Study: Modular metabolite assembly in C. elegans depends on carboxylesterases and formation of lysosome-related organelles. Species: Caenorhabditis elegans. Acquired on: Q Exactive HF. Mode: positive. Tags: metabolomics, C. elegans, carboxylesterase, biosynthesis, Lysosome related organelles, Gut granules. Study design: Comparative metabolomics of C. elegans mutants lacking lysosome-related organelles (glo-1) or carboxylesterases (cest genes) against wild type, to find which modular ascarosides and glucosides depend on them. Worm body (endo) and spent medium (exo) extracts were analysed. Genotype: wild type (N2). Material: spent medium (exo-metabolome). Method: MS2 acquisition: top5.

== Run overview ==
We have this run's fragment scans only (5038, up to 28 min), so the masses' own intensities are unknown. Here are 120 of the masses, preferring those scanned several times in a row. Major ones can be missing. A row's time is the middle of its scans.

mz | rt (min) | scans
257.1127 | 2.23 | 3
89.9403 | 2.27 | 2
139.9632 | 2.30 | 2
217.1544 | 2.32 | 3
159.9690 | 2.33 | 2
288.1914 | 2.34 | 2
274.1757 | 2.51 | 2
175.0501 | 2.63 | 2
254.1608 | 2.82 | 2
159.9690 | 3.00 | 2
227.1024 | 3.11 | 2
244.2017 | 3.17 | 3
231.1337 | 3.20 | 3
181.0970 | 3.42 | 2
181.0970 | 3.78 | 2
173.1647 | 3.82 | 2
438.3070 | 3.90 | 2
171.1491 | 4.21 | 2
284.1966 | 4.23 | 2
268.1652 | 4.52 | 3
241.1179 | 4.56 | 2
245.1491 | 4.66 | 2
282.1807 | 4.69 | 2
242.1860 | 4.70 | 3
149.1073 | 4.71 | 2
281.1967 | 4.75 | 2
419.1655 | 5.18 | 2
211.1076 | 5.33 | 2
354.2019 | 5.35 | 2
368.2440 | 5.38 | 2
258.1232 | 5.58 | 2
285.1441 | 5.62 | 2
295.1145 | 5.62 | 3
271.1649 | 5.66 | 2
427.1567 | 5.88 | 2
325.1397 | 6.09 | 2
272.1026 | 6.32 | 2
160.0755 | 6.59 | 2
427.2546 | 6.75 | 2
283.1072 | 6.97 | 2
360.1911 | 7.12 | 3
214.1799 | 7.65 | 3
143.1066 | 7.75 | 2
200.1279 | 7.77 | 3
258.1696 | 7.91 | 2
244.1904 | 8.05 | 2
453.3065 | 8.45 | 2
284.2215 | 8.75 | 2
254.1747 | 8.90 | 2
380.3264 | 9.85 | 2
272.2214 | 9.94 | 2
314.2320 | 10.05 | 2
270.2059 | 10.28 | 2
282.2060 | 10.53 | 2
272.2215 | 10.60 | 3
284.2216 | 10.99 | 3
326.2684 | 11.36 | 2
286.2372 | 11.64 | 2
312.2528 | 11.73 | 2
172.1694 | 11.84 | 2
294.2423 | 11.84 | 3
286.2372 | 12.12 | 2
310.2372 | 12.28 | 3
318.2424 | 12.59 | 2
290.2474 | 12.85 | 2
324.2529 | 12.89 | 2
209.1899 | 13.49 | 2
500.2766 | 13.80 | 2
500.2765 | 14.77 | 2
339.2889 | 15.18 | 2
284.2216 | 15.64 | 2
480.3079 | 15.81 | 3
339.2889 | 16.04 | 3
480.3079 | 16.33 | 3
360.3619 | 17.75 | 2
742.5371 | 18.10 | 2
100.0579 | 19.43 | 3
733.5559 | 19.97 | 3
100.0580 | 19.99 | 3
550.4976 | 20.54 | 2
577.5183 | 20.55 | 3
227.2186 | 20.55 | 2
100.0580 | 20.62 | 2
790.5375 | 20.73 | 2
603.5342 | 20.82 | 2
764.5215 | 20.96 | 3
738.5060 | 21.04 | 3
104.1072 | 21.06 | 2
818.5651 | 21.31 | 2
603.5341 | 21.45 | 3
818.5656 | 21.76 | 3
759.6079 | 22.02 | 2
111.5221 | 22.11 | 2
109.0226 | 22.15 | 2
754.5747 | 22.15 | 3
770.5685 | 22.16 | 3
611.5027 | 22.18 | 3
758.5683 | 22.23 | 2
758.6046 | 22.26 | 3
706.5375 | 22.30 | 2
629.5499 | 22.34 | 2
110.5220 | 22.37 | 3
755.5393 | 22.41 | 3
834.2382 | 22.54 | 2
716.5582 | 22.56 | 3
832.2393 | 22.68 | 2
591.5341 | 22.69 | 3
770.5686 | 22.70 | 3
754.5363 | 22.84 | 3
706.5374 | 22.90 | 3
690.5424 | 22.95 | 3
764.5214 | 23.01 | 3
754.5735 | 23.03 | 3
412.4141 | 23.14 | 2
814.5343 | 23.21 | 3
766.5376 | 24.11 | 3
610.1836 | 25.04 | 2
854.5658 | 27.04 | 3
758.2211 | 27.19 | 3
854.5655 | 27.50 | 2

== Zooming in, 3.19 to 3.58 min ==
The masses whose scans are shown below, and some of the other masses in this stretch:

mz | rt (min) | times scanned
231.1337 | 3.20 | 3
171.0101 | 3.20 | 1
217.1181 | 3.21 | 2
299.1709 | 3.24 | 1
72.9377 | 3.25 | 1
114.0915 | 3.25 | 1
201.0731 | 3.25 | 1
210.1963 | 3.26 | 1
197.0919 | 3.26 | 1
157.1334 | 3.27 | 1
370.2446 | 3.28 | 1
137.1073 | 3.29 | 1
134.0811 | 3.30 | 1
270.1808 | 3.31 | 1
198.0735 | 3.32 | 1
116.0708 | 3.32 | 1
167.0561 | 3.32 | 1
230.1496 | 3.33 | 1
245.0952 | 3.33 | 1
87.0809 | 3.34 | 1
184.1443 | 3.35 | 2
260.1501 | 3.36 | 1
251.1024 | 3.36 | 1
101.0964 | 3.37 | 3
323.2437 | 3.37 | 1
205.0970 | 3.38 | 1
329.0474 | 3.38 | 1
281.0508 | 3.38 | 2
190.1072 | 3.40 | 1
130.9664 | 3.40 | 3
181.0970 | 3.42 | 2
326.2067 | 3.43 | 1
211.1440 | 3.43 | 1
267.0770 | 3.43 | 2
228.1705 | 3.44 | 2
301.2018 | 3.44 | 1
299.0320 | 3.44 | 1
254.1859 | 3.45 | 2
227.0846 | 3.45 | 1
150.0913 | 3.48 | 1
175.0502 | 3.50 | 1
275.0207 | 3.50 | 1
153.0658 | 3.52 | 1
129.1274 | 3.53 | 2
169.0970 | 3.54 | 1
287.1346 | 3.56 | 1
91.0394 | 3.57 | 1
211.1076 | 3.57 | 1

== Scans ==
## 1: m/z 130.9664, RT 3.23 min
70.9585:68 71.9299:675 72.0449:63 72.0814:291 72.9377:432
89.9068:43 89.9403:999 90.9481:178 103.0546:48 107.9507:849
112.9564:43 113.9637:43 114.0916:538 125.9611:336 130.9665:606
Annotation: Likely inorganic or metal-containing ion.

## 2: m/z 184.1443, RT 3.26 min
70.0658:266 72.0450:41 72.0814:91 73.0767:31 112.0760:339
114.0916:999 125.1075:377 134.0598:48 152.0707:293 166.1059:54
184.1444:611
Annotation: The ion is C9H18N3O+. Another ion of the same compound would help confirm this.
Peak assignments: 70.0658 C4H8N+; 72.0450 C3H6NO+; 72.0814 C4H10N+; 112.0760 C6H10NO+ (loss of C3H8N2); 114.0916 C6H12NO+ (loss of C3H6N2); 125.1075 C7H13N2+ (loss of C2H5NO); 184.1444 precursor

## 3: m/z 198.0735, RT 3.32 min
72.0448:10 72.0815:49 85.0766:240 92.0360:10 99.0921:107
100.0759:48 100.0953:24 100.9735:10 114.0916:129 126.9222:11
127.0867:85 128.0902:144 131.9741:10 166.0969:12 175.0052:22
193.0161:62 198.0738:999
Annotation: The ion is C7H13NNaO4+. Another ion of the same compound would help confirm this.

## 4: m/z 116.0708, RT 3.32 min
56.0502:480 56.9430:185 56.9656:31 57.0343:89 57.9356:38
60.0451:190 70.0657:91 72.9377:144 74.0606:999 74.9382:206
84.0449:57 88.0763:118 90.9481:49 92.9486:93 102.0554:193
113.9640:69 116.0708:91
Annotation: Ion C5H10NO2+, likely [M+H]+ of C5H9NO2; structure open.
Peak assignments: 56.0502 C3H6N+ (loss of C2H4O2); 57.0343 C3H5O+ (loss of C2H5NO); 60.0451 C2H6NO+ (loss of C3H4O); 70.0657 C4H8N+ (loss of CH2O2); 74.0606 C3H8NO+ (loss of C2H2O); 84.0449 C4H6NO+ (loss of CH4O); 88.0763 C4H10NO+ (loss of CO); 102.0554 C4H8NO2+ (loss of CH2); 116.0708 precursor

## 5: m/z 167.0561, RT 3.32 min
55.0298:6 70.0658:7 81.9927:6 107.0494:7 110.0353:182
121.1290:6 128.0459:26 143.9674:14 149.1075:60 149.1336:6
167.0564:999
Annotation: Ion C6H7N4O2+, likely [M+H]+ of C6H6N4O2; structure open. The call may need more than this one scan.
Peak assignments: 110.0353 C4H4N3O+ (loss of C2H3NO); 128.0459 C4H6N3O2+ (loss of C2HN); 167.0564 precursor
Candidates for C6H6N4O2 [M+H]+, with the chance of each: 0.49 1-Methylxanthine, Cn1c(=O)[nH]c2nc[nH]c2c1=O; 0.51 not listed

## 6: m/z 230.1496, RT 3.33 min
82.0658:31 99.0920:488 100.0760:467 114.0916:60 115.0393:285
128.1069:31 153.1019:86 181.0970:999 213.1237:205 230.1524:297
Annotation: The ion is C10H20N3O3+.
Peak assignments: 99.0920 C5H11N2+; 100.0760 C5H10NO+; 114.0916 C6H12NO+; 115.0393 C5H7O3+; 153.1019 C8H13N2O+ (loss of C2H7NO2); 181.0970 C9H13N2O2+; 213.1237 C10H17N2O3+ (loss of NH3); 230.1524 precursor
Candidates for C10H16N2O3 [M+NH4]+, with the chance of each: 0.11 COC(=O)CCC(=O)NCCCCC#N (in silico); 0.89 not listed

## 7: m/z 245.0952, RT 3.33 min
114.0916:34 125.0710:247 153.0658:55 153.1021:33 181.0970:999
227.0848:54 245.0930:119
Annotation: Ion C10H17N2O3S+, likely [M+H]+ of C10H16N2O3S; structure open. Likely class: Carboxylic acids and derivatives.
Peak assignments: 125.0710 C6H9N2O+; 153.0658 C7H9N2O2+ (loss of C3H8OS); 181.0970 C9H13N2O2+ (loss of CH4OS); 227.0848 C10H15N2O2S+ (loss of H2O)
Candidates for C10H16N2O3S [M+H]+, with the chance of each: 0.36 Cyclo(L-Pro-OMet), C[S+]([O-])CCC1NC(=O)C2CCCN2C1=O; 0.64 not listed

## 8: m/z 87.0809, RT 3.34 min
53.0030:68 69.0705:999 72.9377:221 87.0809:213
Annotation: Precursor loses H2O to 69.0705. Small ions: 69.0705 C5H9+.

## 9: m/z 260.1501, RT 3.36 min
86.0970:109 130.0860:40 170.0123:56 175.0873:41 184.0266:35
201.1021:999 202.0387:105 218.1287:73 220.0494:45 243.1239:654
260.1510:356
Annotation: Precursor loses NH3 to 243.1239. Small ions: 86.0970 C5H12N+.

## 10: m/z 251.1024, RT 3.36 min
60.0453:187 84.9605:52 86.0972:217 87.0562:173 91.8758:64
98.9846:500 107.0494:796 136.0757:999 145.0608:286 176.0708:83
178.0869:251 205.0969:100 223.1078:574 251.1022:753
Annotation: Ion C12H15N2O4+, likely [M+H]+ of C12H14N2O4; structure open. Likely class: Carboxylic acids and derivatives.
Peak assignments: 60.0453 C2H6NO+; 87.0562 C3H7N2O+; 107.0494 C7H7O+; 136.0757 C8H10NO+; 145.0608 C5H9N2O3+; 176.0708 C10H10NO2+ (loss of C2H5NO2); 178.0869 C10H12NO2+ (loss of C2H3NO2); 205.0969 C11H13N2O2+ (loss of CH2O2); 223.1078 C11H15N2O3+ (loss of CO); 251.1022 precursor
Candidates, with the chance of each: 0.37 Cyclo-(D-seryl-tyrosyl), O=C1NC(Cc2ccc(O)cc2)C(=O)NC1CO as [M+H]+; 0.05 Ser-Tyr, NC(CO)C(=O)NC(Cc1ccc(O)cc1)C(=O)O as [M+H-H2O]+; 0.58 not listed

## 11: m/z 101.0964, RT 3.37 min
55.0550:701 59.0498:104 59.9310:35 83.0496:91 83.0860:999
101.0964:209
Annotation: Ion C6H13O+, likely [M+H]+ of C6H12O; structure open.
Peak assignments: 55.0550 C4H7+ (loss of C2H6O); 59.0498 C3H7O+ (loss of C3H6); 83.0860 C6H11+ (loss of H2O); 101.0964 precursor

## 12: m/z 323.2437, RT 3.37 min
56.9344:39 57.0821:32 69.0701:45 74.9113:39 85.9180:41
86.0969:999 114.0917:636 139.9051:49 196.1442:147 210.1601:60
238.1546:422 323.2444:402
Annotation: Small ions: 114.0917 C6H12NO+, 86.0969 C5H12N+. Often a marker: 86.0969 (leucine or isoleucine immonium); isomers are possible.

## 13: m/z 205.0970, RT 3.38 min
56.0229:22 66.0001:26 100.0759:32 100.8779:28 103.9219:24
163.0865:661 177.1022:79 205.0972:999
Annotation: Ion C11H13N2O2+, likely [M+H]+ of C11H12N2O2; structure open.
Peak assignments: 100.0759 C5H10NO+; 163.0865 C9H11N2O+ (loss of C2H2O); 177.1022 C10H13N2O+ (loss of CO); 205.0972 precursor

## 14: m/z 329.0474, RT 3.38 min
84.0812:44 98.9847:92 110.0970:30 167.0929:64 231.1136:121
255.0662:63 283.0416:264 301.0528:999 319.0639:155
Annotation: Precursor loses CO to 301.0528.

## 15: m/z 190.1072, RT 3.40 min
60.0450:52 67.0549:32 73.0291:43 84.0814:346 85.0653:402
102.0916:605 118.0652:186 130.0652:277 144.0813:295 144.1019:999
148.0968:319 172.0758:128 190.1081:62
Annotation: The ion is C8H16NO4+.
Peak assignments: 60.0450 C2H6NO+; 73.0291 C3H5O2+; 84.0814 C5H10N+; 85.0653 C5H9O+; 102.0916 C5H12NO+ (loss of C3H4O3); 118.0652 C8H8N+; 144.1019 C7H14NO2+ (loss of CH2O2); 148.0968 C6H14NO3+ (loss of C2H2O); 190.1081 precursor

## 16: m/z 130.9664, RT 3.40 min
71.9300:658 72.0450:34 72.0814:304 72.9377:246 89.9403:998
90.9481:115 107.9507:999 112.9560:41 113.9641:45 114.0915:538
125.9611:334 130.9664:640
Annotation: Likely inorganic or metal-containing ion.

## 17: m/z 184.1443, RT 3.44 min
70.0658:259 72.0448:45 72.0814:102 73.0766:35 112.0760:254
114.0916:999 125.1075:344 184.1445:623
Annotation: Ion C9H18N3O+, likely [M+H]+ of C9H17N3O; structure open.
Peak assignments: 70.0658 C4H8N+; 72.0448 C3H6NO+; 72.0814 C4H10N+; 112.0760 C6H10NO+ (loss of C3H8N2); 114.0916 C6H12NO+ (loss of C3H6N2); 125.1075 C7H13N2+ (loss of C2H5NO); 184.1445 precursor
Candidates for C9H17N3O [M+H]+, with the chance of each: 0.15 CC(=O)NCCCCNCCC#N (in silico); 0.85 not listed

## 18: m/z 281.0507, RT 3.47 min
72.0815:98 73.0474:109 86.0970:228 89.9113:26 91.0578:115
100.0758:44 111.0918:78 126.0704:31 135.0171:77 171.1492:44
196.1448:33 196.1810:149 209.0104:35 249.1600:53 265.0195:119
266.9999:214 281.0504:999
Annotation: Likely siloxane background ion. This scan alone may not settle the call.

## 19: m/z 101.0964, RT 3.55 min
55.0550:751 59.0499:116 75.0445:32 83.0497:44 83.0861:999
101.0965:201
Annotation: Ion C6H13O+, likely [M+H]+ of C6H12O; structure open.
Peak assignments: 55.0550 C4H7+ (loss of C2H6O); 59.0499 C3H7O+ (loss of C3H6); 83.0861 C6H11+ (loss of H2O); 101.0965 precursor

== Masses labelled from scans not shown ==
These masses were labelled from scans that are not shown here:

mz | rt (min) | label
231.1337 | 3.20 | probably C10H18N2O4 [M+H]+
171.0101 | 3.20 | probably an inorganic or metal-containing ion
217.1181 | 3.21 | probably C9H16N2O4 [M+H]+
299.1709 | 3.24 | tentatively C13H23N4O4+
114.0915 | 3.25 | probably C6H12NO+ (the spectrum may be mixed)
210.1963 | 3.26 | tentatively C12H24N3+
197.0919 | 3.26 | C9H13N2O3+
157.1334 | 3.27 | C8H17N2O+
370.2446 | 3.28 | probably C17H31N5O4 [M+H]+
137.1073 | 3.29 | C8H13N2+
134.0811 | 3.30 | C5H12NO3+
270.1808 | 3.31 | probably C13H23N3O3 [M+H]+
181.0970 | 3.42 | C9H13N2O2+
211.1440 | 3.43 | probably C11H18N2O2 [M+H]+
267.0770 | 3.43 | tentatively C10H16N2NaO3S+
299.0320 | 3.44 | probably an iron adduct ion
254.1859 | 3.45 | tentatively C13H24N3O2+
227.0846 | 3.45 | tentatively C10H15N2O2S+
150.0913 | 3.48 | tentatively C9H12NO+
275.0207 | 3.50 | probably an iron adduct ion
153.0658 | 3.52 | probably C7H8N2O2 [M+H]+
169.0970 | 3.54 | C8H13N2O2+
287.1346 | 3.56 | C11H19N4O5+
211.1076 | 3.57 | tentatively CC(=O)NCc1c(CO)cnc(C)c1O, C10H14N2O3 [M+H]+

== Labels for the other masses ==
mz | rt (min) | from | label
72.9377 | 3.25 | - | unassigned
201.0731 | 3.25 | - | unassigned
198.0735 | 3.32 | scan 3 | probably C7H13NNaO4+
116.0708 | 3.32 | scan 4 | probably C5H9NO2 [M+H]+
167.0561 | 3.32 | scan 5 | probably C6H6N4O2 [M+H]+
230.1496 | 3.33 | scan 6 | C10H20N3O3+
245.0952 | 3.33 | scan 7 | probably C10H16N2O3S [M+H]+
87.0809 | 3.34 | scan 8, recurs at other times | unassigned (perhaps background, or a peak's tail)
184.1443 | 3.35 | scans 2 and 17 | probably C9H17N3O [M+H]+
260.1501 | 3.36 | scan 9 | unassigned
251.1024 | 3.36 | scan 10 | probably C12H14N2O4 [M+H]+
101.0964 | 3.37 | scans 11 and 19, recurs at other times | probably C6H12O [M+H]+ (perhaps background, or a peak's tail)
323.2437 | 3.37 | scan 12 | unassigned
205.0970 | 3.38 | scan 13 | probably C11H12N2O2 [M+H]+
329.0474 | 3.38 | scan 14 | unassigned
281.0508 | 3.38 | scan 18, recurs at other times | probably a siloxane background ion (perhaps background, or a peak's tail)
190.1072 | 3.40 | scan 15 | C8H16NO4+
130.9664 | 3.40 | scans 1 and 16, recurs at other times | probably an inorganic or metal-containing ion (perhaps background, or a peak's tail)
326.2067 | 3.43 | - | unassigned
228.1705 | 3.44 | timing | probably [M+NH4]+ of the molecule that gives 211.1440 (C11H18N2O2)
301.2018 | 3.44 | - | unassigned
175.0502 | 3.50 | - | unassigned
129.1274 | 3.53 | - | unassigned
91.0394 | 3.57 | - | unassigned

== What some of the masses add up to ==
- At 3.43 min, 2 masses probably come from one molecule, C11H18N2O2: 211.1440 [M+H]+ and 228.1705 [M+NH4]+.